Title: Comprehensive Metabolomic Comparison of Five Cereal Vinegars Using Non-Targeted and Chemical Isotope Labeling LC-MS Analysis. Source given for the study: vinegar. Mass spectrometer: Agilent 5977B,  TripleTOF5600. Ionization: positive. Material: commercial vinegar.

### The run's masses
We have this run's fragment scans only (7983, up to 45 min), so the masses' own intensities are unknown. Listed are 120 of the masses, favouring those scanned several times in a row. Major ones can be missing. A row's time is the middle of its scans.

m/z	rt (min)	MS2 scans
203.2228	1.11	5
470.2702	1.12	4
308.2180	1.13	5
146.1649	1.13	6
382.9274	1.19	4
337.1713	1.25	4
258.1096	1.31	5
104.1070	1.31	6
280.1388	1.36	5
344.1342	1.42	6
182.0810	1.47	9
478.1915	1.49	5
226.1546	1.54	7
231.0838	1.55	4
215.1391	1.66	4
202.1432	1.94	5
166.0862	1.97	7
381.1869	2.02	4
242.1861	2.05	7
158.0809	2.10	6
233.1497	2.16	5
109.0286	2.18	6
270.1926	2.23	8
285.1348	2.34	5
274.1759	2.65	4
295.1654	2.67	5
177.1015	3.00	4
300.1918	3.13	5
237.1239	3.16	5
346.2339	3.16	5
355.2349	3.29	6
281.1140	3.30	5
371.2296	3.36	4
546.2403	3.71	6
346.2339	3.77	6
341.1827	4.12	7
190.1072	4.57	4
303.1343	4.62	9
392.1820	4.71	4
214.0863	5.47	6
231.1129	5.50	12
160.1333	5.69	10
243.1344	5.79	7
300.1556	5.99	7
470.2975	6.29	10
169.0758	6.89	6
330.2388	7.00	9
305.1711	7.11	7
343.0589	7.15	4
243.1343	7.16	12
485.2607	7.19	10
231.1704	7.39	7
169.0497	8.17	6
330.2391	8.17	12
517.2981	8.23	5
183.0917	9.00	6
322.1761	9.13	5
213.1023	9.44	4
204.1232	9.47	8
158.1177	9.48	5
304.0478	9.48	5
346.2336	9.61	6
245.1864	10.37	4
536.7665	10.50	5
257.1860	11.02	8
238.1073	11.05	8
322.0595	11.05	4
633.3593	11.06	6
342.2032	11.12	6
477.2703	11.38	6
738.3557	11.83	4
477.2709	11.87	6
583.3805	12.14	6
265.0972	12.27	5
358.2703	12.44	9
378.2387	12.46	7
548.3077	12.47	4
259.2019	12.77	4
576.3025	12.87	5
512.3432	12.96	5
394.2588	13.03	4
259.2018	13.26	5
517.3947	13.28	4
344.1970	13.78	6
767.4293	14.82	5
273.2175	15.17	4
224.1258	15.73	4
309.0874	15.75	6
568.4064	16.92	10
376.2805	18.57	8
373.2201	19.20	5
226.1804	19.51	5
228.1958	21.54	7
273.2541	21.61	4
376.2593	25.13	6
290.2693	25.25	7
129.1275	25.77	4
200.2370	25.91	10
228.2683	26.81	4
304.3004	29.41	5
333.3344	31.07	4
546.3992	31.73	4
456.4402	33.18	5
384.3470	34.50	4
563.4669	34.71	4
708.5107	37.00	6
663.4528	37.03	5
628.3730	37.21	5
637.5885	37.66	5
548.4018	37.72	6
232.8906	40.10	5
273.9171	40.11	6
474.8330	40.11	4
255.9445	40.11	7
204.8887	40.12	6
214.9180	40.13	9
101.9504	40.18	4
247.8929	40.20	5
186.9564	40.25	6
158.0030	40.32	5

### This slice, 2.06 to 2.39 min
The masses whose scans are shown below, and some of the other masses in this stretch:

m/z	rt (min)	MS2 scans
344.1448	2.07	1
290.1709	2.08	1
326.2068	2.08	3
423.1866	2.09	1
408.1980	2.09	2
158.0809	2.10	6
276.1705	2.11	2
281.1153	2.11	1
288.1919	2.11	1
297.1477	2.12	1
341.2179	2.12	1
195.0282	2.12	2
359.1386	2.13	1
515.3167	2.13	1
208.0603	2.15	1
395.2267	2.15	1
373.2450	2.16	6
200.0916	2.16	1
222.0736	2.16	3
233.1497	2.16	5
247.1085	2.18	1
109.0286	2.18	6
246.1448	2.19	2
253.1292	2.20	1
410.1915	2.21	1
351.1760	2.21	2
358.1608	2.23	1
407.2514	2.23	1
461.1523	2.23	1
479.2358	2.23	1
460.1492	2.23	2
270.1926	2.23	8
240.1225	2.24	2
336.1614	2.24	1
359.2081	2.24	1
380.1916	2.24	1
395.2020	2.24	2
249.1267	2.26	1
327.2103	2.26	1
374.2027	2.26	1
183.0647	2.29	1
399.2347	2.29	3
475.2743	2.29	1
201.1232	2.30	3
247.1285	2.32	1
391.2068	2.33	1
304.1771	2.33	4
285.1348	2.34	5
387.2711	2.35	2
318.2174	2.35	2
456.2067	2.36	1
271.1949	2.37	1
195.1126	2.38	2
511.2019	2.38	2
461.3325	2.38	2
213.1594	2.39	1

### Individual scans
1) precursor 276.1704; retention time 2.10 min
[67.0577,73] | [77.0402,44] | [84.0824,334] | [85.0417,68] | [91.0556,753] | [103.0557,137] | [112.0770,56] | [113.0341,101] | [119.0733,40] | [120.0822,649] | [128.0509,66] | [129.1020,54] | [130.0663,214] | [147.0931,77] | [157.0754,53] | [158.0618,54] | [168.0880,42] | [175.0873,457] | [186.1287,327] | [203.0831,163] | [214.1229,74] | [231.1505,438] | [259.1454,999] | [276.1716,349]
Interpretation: C15H22N3O2+; most likely C15H21N3O2 as [M+H]+. No structure assigned.
Peak assignments: m/z 276.1716 C15H22N3O2+ (precursor); m/z 259.1454 C15H19N2O2+ loss of NH3; m/z 231.1505 C14H19N2O+ loss of CH3NO; m/z 214.1229 C14H16NO+ loss of CH6N2O; m/z 203.0831 C11H11N2O2+ loss of C4H11N; m/z 186.1287 C13H16N+ loss of C2H6N2O2; m/z 175.0873 C10H11N2O+; m/z 157.0754 C10H9N2+; m/z 147.0931 C9H11N2+; m/z 130.0663 C9H8N+; m/z 129.1020 C6H13N2O+; m/z 128.0509 C9H6N+; m/z 120.0822 C8H10N+; m/z 113.0341 C4H5N2O2+; m/z 112.0770 C6H10NO+; m/z 91.0556 C7H7+
Structure candidates for C15H21N3O2 [M+H]+, most likely first: 3-(4-aminobutyl)-6-benzylpiperazine-2,5-dione, NCCCCC1NC(=O)C(Cc2ccccc2)NC1=O (0.17); CC(C)(N)CC1NC(=O)C(Cc2ccccc2)NC1=O (in silico) (0.05); something else (0.78)

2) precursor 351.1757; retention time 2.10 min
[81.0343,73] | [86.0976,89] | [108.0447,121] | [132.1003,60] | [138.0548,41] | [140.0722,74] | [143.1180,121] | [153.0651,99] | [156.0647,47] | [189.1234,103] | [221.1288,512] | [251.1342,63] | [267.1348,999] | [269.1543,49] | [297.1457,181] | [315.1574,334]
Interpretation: C14H27N2O8+; most likely C14H26N2O8 as [M+H]+. No structure assigned.
Peak assignments: m/z 315.1574 C14H23N2O6+ loss of 2 H2O; m/z 297.1457 C14H21N2O5+ loss of 3 H2O; m/z 267.1348 C13H19N2O4+; m/z 221.1288 C12H17N2O2+; m/z 189.1234 C8H17N2O3+; m/z 156.0647 C7H10NO3+; m/z 153.0651 C7H9N2O2+; m/z 143.1180 C7H15N2O+; m/z 138.0548 C7H8NO2+; m/z 108.0447 C6H6NO+; m/z 86.0976 C5H12N+; m/z 81.0343 C5H5O+

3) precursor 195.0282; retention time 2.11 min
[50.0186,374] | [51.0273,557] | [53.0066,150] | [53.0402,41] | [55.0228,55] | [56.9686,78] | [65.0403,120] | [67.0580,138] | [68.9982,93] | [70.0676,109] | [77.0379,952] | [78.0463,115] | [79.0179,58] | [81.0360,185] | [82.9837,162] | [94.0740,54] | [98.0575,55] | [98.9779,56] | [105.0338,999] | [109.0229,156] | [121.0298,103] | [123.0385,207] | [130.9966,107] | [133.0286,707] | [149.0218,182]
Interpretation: C9H7O5+; most likely C9H6O5 as [M+H]+. No structure assigned.
Peak assignments: m/z 133.0286 C8H5O2+ loss of CH2O3; m/z 130.9966 C4H3O5+ loss of C5H4; m/z 121.0298 C7H5O2+ loss of C2H2O3; m/z 105.0338 C7H5O+ loss of C2H2O4; m/z 79.0179 C5H3O+; m/z 78.0463 C6H6+•; m/z 77.0379 C6H5+; m/z 68.9982 C3HO2+

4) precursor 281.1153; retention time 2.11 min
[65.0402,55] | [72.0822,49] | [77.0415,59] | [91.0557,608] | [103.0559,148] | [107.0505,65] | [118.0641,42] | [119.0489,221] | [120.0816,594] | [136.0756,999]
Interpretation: C13H17N2O5+; most likely C13H16N2O5 as [M+H]+. No structure assigned. Class: Carboxylic acids and derivatives.
Peak assignments: m/z 136.0756 C8H10NO+; m/z 120.0816 C8H10N+; m/z 119.0489 C8H7O+; m/z 107.0505 C7H7O+
Structure candidates for C13H16N2O5 [M+H]+, most likely first: H-phe-asp-oh, NC(Cc1ccccc1)C(=O)NC(CC(=O)O)C(=O)O (0.38); Asp-Phe, NC(CC(=O)O)C(=O)NC(Cc1ccccc1)C(=O)O (0.09); something else (0.53)

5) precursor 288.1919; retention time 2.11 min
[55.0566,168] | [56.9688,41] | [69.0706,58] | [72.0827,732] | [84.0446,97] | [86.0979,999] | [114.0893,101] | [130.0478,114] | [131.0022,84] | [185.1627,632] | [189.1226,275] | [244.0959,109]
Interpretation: Ion formula probably C13H26N3O4+. This spectrum alone may not be enough to confirm it.

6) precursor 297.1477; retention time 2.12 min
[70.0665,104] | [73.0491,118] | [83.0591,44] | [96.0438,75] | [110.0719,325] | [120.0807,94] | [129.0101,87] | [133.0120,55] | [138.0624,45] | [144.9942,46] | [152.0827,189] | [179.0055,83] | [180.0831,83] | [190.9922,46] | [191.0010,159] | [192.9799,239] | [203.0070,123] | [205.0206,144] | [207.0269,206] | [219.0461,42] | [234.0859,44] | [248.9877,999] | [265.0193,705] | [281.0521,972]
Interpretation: Fragments with one fitting formula: 120.0807 C8H10N+, 70.0665 C4H8N+.

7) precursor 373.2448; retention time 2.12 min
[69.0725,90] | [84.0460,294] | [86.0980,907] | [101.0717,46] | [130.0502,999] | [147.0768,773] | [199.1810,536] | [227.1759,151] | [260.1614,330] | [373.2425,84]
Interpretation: C17H33N4O5+; most likely C17H32N4O5 as [M+H]+. No structure assigned. Class: Polypeptides.
Peak assignments: m/z 373.2425 C17H33N4O5+ (precursor); m/z 260.1614 C11H22N3O4+; m/z 227.1759 C12H23N2O2+; m/z 199.1810 C11H23N2O+; m/z 147.0768 C5H11N2O3+; m/z 130.0502 C5H8NO3+; m/z 101.0717 C4H9N2O+
Structure candidates for C17H32N4O5 [M+H]+, most likely first: Leu-Leu-Gln, CC(C)CC(N)C(=O)NC(CC(C)C)C(=O)NC(CCC(N)=O)C(=O)O (0.12); Ile-Ile-Gln, CCC(C)C(N)C(=O)NC(C(=O)NC(CCC(N)=O)C(=O)O)C(C)CC (0.09); Leu-Ile-Gln, CCC(C)C(NC(=O)C(N)CC(C)C)C(=O)NC(CCC(N)=O)C(=O)O (0.08); Ile-Leu-Gln, CCC(C)C(N)C(=O)NC(CC(C)C)C(=O)NC(CCC(N)=O)C(=O)O (0.07); something else (0.64)

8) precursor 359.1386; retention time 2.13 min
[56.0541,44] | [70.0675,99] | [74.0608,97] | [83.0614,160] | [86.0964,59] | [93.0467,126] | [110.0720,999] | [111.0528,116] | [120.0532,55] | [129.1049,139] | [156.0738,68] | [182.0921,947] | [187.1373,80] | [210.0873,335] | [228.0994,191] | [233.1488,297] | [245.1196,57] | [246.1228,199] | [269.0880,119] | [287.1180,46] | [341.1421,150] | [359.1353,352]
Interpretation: C14H23N4O5S+; most likely C14H22N4O5S as [M+H]+. No structure assigned.
Peak assignments: m/z 359.1353 C14H23N4O5S+ (precursor); m/z 287.1180 C11H19N4O3S+ loss of C3H4O2; m/z 246.1228 C13H16N3O2+; m/z 233.1488 C10H21N2O4+; m/z 228.0994 C9H14N3O4+; m/z 210.0873 C9H12N3O3+; m/z 182.0921 C8H12N3O2+; m/z 110.0720 C5H8N3+; m/z 86.0964 C5H12N+; m/z 83.0614 C4H7N2+; m/z 74.0608 C3H8NO+
Structure candidates for C14H22N4O5S [M+H]+, most likely first: CSCCC(NC(=O)C(Cc1cnc[nH]1)NC(=O)C(C)O)C(=O)O (in silico) (0.11); something else (0.89)

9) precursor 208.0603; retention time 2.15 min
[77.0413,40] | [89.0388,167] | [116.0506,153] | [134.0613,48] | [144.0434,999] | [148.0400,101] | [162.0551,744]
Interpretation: C10H10NO4+; most likely C10H9NO4 as [M+H]+. No structure assigned. Class: Indoles and derivatives.
Peak assignments: m/z 162.0551 C9H8NO2+ loss of CH2O2; m/z 148.0400 C8H6NO2+ loss of C2H4O2; m/z 134.0613 C8H8NO+ loss of C2H2O3; m/z 116.0506 C8H6N+ loss of C2H4O4; m/z 89.0388 C7H5+
Structure candidates for C10H9NO4 [M+H]+, most likely first: 2-(7-hydroxy-2-oxo-1,3-dihydroindol-3-yl)acetic acid, O=C(O)CC1C(=O)Nc2c(O)cccc21 (0.14); 2-(6-hydroxy-2-oxo-1,3-dihydroindol-3-yl)acetic acid, O=C(O)CC1C(=O)Nc2cc(O)ccc21 (0.05); 2-(5-hydroxy-2-oxo-1,3-dihydroindol-3-yl)acetic acid, O=C(O)CC1C(=O)Nc2ccc(O)cc21 (in silico) (0.03); something else (0.78)

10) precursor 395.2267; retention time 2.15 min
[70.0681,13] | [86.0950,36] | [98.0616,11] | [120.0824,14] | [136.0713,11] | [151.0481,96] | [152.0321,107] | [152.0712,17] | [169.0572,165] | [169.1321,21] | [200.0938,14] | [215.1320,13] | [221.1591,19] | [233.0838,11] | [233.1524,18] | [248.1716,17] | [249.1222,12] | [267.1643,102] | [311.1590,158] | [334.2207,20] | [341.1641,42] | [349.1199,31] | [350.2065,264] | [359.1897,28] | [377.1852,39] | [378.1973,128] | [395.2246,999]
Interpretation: C17H32N4NaO5+; most likely C17H32N4O5 as [M+Na]+. No structure assigned.
Peak assignments: m/z 395.2246 C17H32N4NaO5+ (precursor); m/z 350.2065 C16H29N3NaO4+ loss of CH3NO; m/z 249.1222 C11H18N2NaO3+; m/z 169.1321 C7H18N2NaO+; m/z 152.0712 C8H10NO2+; m/z 152.0321 C5H7NNaO3+; m/z 151.0481 C5H8N2NaO2+; m/z 136.0713 C3H10N3O3+

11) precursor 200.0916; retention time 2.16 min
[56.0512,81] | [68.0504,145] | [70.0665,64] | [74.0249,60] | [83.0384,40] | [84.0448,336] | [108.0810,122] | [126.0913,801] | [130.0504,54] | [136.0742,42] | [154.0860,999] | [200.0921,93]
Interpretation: Level 3: related to the [M+H]+ ion of 2,6-Piperidinedicarboxylic acid, O=C(O)C1CCCC(C(=O)O)N1, with +C2H2 (+26.0157 Da). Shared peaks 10, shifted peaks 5. That gives C9H13NO4 ([M+H]+). The link is tentative.
Peak assignments: m/z 200.0921 C9H14NO4+ (precursor); m/z 154.0860 C8H12NO2+ loss of CH2O2; m/z 126.0913 C7H12NO+ loss of C2H2O3; m/z 108.0810 C7H10N+ loss of C2H4O4; m/z 84.0448 C4H6NO+; m/z 68.0504 C4H6N+

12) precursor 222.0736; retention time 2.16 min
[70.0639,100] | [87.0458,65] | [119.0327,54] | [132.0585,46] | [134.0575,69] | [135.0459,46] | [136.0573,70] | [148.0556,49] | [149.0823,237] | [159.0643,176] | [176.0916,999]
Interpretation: Elutes with scan 11, and the two masses fit one molecule, C9H13NO4, as [M+H]+ there and [M+Na]+ here. The ion is then C9H13NNaO4+.

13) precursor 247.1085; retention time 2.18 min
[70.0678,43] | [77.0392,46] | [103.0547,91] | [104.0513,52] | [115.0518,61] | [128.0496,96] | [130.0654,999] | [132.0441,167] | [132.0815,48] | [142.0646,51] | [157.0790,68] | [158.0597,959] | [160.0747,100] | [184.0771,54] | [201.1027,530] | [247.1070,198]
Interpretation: C13H15N2O3+; most likely C13H14N2O3 as [M+H]+. No structure assigned.
Peak assignments: m/z 247.1070 C13H15N2O3+ (precursor); m/z 201.1027 C12H13N2O+ loss of CH2O2; m/z 184.0771 C12H10NO+ loss of CH5NO2; m/z 158.0597 C10H8NO+ loss of C3H7NO2; m/z 142.0646 C10H8N+; m/z 132.0815 C9H10N+; m/z 132.0441 C8H6NO+; m/z 130.0654 C9H8N+; m/z 128.0496 C9H6N+; m/z 103.0547 C8H7+; m/z 77.0392 C6H5+
Structure candidates for C13H14N2O3 [M+H]+, most likely first: CC1NC(C(=O)O)CC12C(=O)Nc1ccccc12 (in silico) (0.10); CC1NC(C)C2(OC1=O)C(=O)Nc1ccccc12 (in silico) (0.03); something else (0.87)

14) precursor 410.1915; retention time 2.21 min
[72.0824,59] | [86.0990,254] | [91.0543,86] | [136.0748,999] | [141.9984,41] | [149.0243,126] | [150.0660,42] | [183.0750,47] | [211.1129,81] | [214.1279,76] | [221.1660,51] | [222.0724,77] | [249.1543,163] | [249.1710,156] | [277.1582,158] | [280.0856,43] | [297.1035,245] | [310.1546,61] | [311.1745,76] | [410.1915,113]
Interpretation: Ion formula probably C19H28N3O7+.
Peak assignments: m/z 410.1915 C19H28N3O7+ (precursor); m/z 310.1546 C18H20N3O2+; m/z 277.1582 C18H19N3+•; m/z 222.0724 C6H12N3O6+; m/z 221.1660 C13H21N2O+; m/z 211.1129 C15H15O+; m/z 150.0660 C7H8N3O+; m/z 149.0243 C8H5O3+; m/z 136.0748 C8H10NO+; m/z 91.0543 C7H7+
Structure candidates for C19H27N3O7 [M+H]+, most likely first: Leu-Tyr-Asp, CC(C)CC(N)C(=O)NC(Cc1ccc(O)cc1)C(=O)NC(CC(=O)O)C(=O)O (0.14); Tyr-Leu-Asp, CC(C)CC(NC(=O)C(N)Cc1ccc(O)cc1)C(=O)NC(CC(=O)O)C(=O)O (0.13); Tyr-Asp-Ile, CCC(C)C(NC(=O)C(CC(=O)O)NC(=O)C(N)Cc1ccc(O)cc1)C(=O)O (0.07); Tyr-Asp-Leu, CC(C)CC(NC(=O)C(CC(=O)O)NC(=O)C(N)Cc1ccc(O)cc1)C(=O)O (0.07); Tyr-Ile-Asp, CCC(C)C(NC(=O)C(N)Cc1ccc(O)cc1)C(=O)NC(CC(=O)O)C(=O)O (0.07); something else (0.52)

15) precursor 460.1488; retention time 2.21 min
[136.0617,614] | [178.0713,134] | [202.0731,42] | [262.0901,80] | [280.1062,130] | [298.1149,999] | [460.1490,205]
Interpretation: C17H26N5O8S+; most likely C17H25N5O8S as [M+H]+. No structure assigned.
Peak assignments: m/z 460.1490 C17H26N5O8S+ (precursor); m/z 262.0901 C14H16NO2S+; m/z 202.0731 C9H8N5O+; m/z 178.0713 C6H12NO5+
Structure candidates for C17H25N5O8S [M+H]+, most likely first: CSCC1OC(n2cnc3c(NCC(=O)C(O)C(O)C(O)CO)ncnc32)C(O)C1O (in silico) (0.20); something else (0.80)

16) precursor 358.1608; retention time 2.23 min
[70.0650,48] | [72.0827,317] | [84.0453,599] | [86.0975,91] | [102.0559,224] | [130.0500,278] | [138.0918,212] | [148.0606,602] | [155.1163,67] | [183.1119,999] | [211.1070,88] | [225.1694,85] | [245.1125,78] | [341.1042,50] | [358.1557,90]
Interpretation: Ion formula C15H24N3O7+; adduct and structure open.
Peak assignments: m/z 245.1125 C10H17N2O5+; m/z 211.1070 C10H15N2O3+; m/z 183.1119 C9H15N2O2+; m/z 148.0606 C5H10NO4+; m/z 138.0918 C8H12NO+; m/z 130.0500 C5H8NO3+; m/z 102.0559 C4H8NO2+; m/z 86.0975 C5H12N+; m/z 84.0453 C4H6NO+; m/z 70.0650 C4H8N+

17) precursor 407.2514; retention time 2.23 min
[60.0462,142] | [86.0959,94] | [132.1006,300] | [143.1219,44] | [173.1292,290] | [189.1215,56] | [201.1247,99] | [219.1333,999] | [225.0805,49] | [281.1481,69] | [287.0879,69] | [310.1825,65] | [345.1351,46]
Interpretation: Ion formula probably C17H35N4O7+.
Peak assignments: m/z 219.1333 C9H19N2O4+; m/z 201.1247 C9H17N2O3+; m/z 173.1292 C8H17N2O2+; m/z 86.0959 C5H12N+

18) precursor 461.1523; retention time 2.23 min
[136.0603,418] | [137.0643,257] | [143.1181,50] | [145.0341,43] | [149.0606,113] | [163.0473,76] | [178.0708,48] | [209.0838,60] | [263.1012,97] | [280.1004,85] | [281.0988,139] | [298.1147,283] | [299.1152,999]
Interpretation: C17H26N5O8S+; most likely C17H25N5O8S as [M+H]+. No structure assigned. The selected precursor is its M+1 isotope peak.

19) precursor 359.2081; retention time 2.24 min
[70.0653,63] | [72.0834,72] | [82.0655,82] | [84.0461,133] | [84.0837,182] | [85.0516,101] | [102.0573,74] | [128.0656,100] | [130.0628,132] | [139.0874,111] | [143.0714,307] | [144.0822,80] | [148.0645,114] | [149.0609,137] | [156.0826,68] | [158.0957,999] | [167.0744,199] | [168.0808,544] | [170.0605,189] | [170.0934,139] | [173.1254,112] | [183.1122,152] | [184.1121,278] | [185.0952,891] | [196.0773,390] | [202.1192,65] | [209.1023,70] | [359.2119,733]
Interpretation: Formula candidates: C19H27N4O3+ 0.77. If right, neutral C19H26N4O3, [M+H]+. Under C19H27N4O3+: fragment formulas: 209.1023 C9H13N4O2+, 202.1192 C8H16N3O3+, 196.0773 C13H10NO+, 184.1121 C13H14N+, 183.1122 C9H15N2O2+, 170.0934 C7H12N3O2+, 170.0605 C11H8NO+, 168.0808 C12H10N+, 158.0957 C11H12N+, 149.0609 C9H9O2+, 144.0822 C10H10N+, 143.0714 C7H11O3+, 139.0874 C7H11N2O+, 82.0655 C5H8N+, 70.0653 C4H8N+.

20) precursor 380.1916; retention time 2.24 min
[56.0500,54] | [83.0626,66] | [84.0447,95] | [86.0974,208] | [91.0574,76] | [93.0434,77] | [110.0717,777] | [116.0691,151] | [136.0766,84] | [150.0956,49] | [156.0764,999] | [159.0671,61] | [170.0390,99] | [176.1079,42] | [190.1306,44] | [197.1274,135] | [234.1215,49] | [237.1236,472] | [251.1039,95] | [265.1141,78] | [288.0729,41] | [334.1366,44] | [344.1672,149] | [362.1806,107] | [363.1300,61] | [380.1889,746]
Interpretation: Mass differences fit H2O to 362.1806. Fragments with one fitting formula: 136.0766 C8H10NO+, 86.0974 C5H12N+, 84.0447 C4H6NO+, 56.0500 C3H6N+. Commonly read as 86.0974 (leucine or isoleucine immonium), though other structures fit.

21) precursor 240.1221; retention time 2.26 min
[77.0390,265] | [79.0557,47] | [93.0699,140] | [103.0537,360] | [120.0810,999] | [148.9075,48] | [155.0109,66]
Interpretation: C12H18NO4+; most likely C12H17NO4 as [M+H]+. No structure assigned.
Peak assignments: m/z 120.0810 C8H10N+; m/z 103.0537 C8H7+; m/z 93.0699 C7H9+; m/z 77.0390 C6H5+
Structure candidates for C12H17NO4 [M+H]+, most likely first: 2,3-dihydroxypropyl (2S)-2-amino-3-phenylpropanoate, NC(Cc1ccccc1)C(=O)OCC(O)CO (0.15); something else (0.85)

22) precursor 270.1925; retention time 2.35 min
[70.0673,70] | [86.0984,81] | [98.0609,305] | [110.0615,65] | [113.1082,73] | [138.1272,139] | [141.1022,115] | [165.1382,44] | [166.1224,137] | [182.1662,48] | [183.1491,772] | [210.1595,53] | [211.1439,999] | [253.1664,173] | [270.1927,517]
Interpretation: C12H24N5O2+; most likely C12H23N5O2 as [M+H]+. No structure assigned. Class: Carboxylic acids and derivatives.
Peak assignments: m/z 270.1927 C12H24N5O2+ (precursor); m/z 253.1664 C12H21N4O2+ loss of NH3; m/z 211.1439 C11H19N2O2+ loss of CH5N3; m/z 210.1595 C11H20N3O+ loss of CH4N2O; m/z 183.1491 C10H19N2O+ loss of C2H5N3O; m/z 182.1662 C10H20N3+ loss of C2H4N2O2; m/z 166.1224 C10H16NO+; m/z 165.1382 C10H17N2+; m/z 141.1022 C7H13N2O+; m/z 138.1272 C9H16N+; m/z 113.1082 C6H13N2+; m/z 98.0609 C5H8NO+
Structure candidates for C12H23N5O2 [M+H]+, most likely first: cyclo(L-Leu-Arg), CC(C)CC1NC(=O)C(CCCNC(=N)N)NC1=O (0.44); CCC(C)C1NC(=O)C(CCCNC(=N)N)NC1=O (in silico) (0.07); something else (0.49)

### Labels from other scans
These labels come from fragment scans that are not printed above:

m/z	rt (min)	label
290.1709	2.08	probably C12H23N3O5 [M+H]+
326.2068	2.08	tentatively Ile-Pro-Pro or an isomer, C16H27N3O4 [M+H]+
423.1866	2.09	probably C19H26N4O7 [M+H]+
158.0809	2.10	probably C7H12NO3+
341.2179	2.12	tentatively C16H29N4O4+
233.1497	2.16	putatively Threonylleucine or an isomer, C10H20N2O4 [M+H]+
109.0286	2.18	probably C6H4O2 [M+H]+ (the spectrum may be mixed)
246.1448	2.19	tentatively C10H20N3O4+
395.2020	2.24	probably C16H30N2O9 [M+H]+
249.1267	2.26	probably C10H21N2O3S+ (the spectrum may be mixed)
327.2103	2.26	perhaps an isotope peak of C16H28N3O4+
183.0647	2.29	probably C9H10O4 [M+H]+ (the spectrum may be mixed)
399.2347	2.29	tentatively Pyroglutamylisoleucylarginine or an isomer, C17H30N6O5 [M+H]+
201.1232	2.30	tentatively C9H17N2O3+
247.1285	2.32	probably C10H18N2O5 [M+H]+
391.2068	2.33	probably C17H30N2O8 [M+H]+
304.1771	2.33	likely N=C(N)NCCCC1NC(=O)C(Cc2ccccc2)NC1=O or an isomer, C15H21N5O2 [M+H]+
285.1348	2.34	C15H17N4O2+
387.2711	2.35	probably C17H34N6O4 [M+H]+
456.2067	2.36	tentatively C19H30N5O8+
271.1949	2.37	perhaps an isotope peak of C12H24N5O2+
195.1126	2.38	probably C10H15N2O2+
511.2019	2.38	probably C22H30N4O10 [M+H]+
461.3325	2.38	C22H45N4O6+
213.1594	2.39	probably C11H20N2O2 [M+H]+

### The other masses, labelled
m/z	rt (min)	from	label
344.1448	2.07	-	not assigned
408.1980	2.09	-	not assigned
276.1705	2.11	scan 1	probably C15H21N3O2 [M+H]+
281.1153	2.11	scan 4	probably C13H16N2O5 [M+H]+
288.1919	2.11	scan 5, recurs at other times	tentatively C13H26N3O4+ (perhaps background, or a peak's tail)
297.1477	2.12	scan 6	not assigned
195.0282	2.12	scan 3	probably C9H6O5 [M+H]+
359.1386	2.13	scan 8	probably C14H22N4O5S [M+H]+
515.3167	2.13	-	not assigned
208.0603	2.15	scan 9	probably C10H9NO4 [M+H]+
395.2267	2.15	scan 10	probably C17H32N4O5 [M+Na]+
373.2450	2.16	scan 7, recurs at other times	probably C17H32N4O5 [M+H]+ (perhaps background, or a peak's tail)
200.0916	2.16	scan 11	probably C9H13NO4 [M+H]+
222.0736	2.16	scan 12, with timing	probably [M+Na]+ of the molecule that gives 200.0916 (C9H13NO4)
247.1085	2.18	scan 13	probably C13H14N2O3 [M+H]+
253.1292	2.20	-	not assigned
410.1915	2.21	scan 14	tentatively C19H28N3O7+
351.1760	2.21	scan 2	probably C14H26N2O8 [M+H]+
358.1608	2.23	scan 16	C15H24N3O7+
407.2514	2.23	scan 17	tentatively C17H35N4O7+
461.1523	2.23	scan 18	perhaps an isotope peak of C17H26N5O8S+
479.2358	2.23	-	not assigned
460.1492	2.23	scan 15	probably C17H25N5O8S [M+H]+
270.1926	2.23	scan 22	probably C12H23N5O2 [M+H]+
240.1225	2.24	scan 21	probably C12H17NO4 [M+H]+
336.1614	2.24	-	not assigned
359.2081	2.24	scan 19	not assigned
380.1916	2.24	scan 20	not assigned
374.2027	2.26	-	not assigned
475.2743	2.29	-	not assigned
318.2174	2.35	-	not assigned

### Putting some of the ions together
- At 2.16 min, 2 masses probably come from one molecule, C9H13NO4: 200.0916 [M+H]+ and 222.0736 [M+Na]+.